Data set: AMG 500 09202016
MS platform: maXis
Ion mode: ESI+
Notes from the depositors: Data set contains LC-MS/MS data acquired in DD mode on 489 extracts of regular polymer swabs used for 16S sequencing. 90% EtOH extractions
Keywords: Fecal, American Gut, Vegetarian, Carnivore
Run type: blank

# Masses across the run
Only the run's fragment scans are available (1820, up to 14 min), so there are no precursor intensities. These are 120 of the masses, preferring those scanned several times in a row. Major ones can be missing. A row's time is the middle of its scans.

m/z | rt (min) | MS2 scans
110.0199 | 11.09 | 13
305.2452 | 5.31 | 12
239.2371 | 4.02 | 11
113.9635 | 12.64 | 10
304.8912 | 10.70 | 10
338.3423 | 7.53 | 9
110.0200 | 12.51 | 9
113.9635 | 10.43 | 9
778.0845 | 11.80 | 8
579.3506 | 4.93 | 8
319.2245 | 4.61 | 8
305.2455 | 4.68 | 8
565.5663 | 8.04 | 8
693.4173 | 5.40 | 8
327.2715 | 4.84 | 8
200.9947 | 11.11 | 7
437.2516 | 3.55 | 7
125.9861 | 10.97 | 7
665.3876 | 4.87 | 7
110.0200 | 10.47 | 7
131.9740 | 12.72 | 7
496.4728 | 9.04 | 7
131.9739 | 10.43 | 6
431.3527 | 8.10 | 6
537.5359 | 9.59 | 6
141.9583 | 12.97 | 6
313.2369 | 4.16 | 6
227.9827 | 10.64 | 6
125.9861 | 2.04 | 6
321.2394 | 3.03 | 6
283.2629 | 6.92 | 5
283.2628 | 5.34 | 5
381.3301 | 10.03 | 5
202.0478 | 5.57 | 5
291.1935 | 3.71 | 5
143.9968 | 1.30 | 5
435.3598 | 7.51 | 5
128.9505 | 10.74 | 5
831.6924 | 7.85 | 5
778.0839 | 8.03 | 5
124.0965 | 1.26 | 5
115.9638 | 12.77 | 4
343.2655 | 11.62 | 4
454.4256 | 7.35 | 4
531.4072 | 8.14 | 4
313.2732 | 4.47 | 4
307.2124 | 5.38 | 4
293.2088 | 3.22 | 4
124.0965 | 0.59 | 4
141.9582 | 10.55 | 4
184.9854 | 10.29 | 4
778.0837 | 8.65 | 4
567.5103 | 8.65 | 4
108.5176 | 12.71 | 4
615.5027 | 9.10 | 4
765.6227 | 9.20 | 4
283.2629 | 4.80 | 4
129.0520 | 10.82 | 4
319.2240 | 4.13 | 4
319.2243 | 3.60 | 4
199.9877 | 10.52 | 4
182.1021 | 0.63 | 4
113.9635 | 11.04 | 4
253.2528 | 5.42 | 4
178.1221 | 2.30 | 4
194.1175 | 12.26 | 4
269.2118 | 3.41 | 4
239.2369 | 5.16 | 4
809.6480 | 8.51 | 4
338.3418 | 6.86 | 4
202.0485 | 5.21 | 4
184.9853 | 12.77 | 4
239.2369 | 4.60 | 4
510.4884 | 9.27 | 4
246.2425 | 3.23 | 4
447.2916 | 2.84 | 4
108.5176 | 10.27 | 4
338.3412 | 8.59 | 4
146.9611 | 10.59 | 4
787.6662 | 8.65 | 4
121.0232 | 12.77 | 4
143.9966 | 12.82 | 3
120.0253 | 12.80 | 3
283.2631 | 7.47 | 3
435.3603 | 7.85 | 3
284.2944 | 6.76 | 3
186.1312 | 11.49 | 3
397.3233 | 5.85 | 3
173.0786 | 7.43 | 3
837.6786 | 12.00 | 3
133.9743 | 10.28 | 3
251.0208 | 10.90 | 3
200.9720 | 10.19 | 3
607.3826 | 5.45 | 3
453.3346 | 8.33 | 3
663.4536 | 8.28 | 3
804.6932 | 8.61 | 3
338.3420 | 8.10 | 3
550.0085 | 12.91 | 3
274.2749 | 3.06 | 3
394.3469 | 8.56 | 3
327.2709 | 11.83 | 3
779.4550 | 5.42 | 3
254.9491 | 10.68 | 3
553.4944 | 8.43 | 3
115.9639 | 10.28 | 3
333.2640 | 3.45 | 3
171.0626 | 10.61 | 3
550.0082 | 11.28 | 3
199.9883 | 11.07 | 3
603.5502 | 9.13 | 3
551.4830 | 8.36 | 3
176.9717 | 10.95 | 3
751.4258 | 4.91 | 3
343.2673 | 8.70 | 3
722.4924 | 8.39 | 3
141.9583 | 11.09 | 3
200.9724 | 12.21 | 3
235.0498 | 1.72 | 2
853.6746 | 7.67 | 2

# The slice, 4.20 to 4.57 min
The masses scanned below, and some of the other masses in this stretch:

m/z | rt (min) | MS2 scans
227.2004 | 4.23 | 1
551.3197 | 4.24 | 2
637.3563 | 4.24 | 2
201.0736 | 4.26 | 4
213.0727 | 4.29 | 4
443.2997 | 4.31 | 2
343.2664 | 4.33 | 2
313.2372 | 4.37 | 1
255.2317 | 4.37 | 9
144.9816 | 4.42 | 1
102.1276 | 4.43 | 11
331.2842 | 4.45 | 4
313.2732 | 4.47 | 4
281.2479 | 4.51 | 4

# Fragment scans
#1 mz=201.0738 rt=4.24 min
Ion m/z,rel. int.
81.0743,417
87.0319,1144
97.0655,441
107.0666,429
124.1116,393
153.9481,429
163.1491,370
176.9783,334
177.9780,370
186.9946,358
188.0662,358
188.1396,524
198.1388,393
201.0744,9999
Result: No confident formula. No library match.

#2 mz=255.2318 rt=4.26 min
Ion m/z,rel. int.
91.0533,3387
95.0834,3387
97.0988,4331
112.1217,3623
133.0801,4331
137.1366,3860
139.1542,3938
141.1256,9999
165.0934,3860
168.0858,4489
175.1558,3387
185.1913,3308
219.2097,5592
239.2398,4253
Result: Mass differences fit 2 H2O to 219.2097. No confident formula. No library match.

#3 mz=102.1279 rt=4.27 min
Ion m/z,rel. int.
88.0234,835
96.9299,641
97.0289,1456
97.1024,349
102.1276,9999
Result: Best ion formula, uncertain: C6H16N+.

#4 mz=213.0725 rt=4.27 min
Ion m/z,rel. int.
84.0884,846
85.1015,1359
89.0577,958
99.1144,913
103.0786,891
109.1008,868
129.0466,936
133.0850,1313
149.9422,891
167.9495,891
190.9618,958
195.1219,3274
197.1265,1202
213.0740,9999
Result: Low-mass fragments fit 85.1015 C6H13+. No confident formula. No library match.

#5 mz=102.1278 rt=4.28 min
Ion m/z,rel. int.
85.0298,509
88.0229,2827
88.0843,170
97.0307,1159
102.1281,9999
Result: Best ion formula, uncertain: C6H16N+. This scan alone may not settle the call.

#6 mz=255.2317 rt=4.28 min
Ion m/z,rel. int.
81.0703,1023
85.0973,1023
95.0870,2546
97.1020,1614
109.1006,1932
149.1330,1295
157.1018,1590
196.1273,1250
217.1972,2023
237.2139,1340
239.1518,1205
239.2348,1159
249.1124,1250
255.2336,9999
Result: Low-mass fragments fit 109.1006 C8H13+, 97.1020 C7H13+, 81.0703 C6H9+. No confident formula. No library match.

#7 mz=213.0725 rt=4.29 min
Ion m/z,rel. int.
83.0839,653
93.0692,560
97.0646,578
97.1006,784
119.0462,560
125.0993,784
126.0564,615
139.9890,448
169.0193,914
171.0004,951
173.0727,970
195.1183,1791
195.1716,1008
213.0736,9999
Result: No confident formula. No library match.

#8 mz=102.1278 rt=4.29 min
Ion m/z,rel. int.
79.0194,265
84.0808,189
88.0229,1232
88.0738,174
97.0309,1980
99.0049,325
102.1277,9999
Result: Best ion formula, uncertain: C6H16N+. This scan alone may not settle the call.

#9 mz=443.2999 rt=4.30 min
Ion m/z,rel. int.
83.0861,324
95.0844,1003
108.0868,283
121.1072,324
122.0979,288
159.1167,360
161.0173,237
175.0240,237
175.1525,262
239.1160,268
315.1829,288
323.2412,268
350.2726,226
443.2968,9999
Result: Best ion formula, uncertain: C24H43O7+.

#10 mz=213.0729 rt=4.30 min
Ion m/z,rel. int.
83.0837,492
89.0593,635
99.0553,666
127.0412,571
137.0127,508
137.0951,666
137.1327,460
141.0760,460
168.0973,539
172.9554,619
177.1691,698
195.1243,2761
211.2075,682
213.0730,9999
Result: Low-mass fragments fit 141.0760 C5H9N4O+, 89.0593 C4H9O2+. Possible markers: 89.0593 (polyethylene glycol unit). No confident formula. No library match.

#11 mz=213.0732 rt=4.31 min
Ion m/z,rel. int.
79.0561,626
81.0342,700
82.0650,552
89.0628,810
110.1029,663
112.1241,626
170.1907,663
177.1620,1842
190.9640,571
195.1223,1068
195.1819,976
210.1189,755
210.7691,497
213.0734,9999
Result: Low-mass fragments fit 82.0650 C5H8N+. No confident formula. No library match.

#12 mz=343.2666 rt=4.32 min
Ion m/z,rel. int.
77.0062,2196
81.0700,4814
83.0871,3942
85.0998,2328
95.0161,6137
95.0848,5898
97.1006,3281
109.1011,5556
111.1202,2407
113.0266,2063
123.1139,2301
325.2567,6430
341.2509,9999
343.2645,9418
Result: Best ion formula, uncertain: C20H39O2S+.

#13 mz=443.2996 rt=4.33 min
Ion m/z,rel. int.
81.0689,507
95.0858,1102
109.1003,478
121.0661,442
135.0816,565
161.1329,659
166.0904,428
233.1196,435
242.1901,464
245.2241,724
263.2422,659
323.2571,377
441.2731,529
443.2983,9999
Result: Best ion formula, uncertain: C24H43O7+.

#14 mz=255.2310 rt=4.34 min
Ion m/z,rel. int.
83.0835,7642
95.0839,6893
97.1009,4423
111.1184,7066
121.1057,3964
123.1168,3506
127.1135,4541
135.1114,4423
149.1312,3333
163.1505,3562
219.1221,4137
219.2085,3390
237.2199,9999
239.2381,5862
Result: Mass differences fit H2O to 237.2199, 2 H2O to 219.2085. Low-mass fragments fit 123.1168 C9H15+, 97.1009 C7H13+. No confident formula. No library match.

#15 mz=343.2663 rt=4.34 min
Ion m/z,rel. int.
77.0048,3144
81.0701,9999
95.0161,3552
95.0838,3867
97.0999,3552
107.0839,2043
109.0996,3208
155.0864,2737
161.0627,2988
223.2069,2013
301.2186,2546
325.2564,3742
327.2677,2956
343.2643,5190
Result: Mass differences fit H2O to 325.2564, C3H6 to 301.2186. Low-mass fragments fit 81.0701 C6H9+. No confident formula. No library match.

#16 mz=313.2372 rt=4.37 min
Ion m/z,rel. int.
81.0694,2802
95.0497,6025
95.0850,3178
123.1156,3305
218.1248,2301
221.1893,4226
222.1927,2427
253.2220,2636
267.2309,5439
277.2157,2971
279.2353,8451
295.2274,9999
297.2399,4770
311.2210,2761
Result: Likely formula C18H32O4 ([M+H]+, ion C18H33O4+).

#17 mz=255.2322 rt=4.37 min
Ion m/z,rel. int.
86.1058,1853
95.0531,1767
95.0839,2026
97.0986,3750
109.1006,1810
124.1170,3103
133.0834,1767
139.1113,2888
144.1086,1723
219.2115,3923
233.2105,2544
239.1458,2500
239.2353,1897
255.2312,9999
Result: Best ion formula, uncertain: C16H31O2+. Some main peaks are unassigned, so the spectrum may be mixed.

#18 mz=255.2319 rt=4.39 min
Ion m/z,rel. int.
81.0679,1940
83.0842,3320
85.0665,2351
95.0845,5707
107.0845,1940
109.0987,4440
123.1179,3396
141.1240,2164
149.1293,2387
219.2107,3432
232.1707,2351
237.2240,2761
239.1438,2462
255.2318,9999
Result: The ion is C16H31O2+.

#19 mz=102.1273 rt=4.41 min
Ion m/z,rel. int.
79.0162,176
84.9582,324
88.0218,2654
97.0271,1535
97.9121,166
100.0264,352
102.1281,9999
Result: Best ion formula, uncertain: C6H16N+.

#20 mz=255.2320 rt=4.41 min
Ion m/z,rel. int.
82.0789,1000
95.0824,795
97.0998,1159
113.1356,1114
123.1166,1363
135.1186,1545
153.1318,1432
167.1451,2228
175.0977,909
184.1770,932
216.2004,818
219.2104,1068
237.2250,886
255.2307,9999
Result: Best ion formula, uncertain: C16H31O2+.

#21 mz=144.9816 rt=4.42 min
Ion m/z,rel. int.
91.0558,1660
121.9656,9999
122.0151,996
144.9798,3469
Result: Best ion formula, uncertain: C2H7ClO3P+. Some main peaks are unassigned, so the spectrum may be mixed.

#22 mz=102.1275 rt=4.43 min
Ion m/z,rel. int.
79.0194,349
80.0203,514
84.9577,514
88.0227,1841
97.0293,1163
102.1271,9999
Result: Best ion formula, uncertain: C6H16N+.

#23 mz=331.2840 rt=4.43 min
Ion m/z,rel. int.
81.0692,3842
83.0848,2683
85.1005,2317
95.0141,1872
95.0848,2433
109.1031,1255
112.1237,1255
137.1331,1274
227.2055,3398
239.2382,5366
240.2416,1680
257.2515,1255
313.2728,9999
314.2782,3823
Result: The ion is C19H39O4+.
Peak formulas, by exact mass: 313.2728: C19H37O3+ | 239.2382: C16H31O+ | 137.1331: C10H17+ | 95.0848: C7H11+ | 85.1005: C6H13+ | 83.0848: C6H11+ | 81.0692: C6H9+

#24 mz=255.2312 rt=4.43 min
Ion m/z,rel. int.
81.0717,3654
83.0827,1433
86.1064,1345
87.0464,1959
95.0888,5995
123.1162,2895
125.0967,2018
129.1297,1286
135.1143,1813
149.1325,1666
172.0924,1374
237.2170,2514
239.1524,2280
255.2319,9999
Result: Best ion formula, uncertain: C16H31O2+. Some main peaks are unassigned, so the spectrum may be mixed.

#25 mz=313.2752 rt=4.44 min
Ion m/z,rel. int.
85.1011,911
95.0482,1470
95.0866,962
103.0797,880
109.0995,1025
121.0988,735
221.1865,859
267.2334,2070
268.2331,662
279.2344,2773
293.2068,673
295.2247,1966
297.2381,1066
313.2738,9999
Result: Best ion formula, uncertain: C19H37O3+. This scan alone may not settle the call.

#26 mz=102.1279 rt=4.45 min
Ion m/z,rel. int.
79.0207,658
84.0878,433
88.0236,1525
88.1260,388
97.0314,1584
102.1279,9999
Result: Best ion formula, uncertain: C6H16N+. This scan alone may not settle the call.

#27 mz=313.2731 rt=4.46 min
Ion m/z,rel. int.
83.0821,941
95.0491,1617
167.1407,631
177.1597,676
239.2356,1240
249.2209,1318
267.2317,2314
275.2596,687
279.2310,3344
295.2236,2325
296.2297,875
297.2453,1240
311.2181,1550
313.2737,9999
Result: Best ion formula, uncertain: C19H37O3+.

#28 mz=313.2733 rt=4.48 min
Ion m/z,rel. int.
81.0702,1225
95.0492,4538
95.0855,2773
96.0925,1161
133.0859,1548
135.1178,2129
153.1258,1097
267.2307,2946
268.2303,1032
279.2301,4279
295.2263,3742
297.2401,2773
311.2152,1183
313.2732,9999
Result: Best ion formula, uncertain: C19H37O3+.
Peak formulas, by exact mass: 313.2732: precursor | 297.2401: C18H33O3+ | 279.2301: C18H31O2+ | 267.2307: C17H31O2+ | 95.0855: C7H11+ | 95.0492: C6H7O+ | 81.0702: C6H9+

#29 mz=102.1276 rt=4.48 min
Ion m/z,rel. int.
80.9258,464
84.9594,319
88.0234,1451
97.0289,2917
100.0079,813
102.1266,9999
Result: Best ion formula, uncertain: C6H16N+.

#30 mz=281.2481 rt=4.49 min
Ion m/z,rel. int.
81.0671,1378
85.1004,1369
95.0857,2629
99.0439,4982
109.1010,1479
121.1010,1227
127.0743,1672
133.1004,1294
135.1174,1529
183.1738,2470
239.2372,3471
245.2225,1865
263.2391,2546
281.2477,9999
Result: The ion is C18H33O2+.
Peak formulas, by exact mass: 281.2477: precursor | 239.2372: C16H31O+ | 183.1738: C12H23O+ | 135.1174: C10H15+ | 133.1004: C10H13+ | 127.0743: C7H11O2+ | 121.1010: C9H13+ | 109.1010: C8H13+ | 99.0439: C5H7O2+ | 95.0857: C7H11+ | 85.1004: C6H13+

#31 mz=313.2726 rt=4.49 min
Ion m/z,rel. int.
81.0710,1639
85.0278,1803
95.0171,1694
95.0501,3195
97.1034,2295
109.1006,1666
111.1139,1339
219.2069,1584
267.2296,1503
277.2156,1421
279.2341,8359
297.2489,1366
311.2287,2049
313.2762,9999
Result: Mass differences fit C2H6O to 267.2296. Low-mass fragments fit 109.1006 C8H13+, 85.0278 C4H5O2+. No confident formula. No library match.

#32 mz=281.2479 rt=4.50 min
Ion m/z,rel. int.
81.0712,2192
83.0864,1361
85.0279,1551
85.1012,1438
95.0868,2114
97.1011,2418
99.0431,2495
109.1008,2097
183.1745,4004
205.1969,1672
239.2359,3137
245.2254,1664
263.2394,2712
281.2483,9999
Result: The ion is C18H33O2+.
Peak formulas, by exact mass: 281.2483: precursor | 245.2254: C18H29+ | 239.2359: C16H31O+ | 183.1745: C12H23O+ | 109.1008: C8H13+ | 99.0431: C5H7O2+ | 97.1011: C7H13+ | 85.1012: C6H13+ | 85.0279: C4H5O2+ | 83.0864: C6H11+

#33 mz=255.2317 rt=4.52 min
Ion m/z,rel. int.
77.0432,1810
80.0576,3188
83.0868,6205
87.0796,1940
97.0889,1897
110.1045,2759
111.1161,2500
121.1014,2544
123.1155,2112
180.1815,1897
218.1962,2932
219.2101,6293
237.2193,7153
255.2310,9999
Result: The ion is C16H31O2+.

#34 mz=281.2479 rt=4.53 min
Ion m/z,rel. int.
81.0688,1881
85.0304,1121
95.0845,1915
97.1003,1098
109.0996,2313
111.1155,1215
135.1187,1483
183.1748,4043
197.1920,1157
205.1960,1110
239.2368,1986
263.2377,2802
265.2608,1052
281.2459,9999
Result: The ion is C18H33O2+.

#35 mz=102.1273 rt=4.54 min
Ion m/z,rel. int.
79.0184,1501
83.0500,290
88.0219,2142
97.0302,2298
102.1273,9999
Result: Best ion formula, uncertain: C6H16N+. This scan alone may not settle the call.

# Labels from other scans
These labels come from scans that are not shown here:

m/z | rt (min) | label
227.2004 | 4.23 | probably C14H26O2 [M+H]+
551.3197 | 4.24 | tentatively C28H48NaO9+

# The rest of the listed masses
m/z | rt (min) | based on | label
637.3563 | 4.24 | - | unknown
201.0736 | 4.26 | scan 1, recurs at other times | unknown (perhaps background, or a peak's tail)
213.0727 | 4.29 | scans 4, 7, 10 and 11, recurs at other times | unknown (perhaps background, or a peak's tail)
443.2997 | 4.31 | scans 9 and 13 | tentatively C24H43O7+
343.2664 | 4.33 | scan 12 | tentatively C20H39O2S+
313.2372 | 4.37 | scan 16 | probably C18H32O4 [M+H]+
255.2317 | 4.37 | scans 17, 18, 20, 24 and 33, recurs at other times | tentatively C16H31O2+ (the spectrum may be mixed) (perhaps background, or a peak's tail)
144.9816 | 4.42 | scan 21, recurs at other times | tentatively C2H7ClO3P+ (the spectrum may be mixed) (perhaps background, or a peak's tail)
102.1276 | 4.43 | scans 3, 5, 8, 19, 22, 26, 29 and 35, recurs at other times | tentatively C6H16N+ (perhaps background, or a peak's tail)
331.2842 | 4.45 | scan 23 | C19H39O4+
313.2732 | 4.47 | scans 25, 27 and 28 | tentatively C19H37O3+
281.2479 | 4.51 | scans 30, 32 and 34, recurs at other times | C18H33O2+ (perhaps background, or a peak's tail)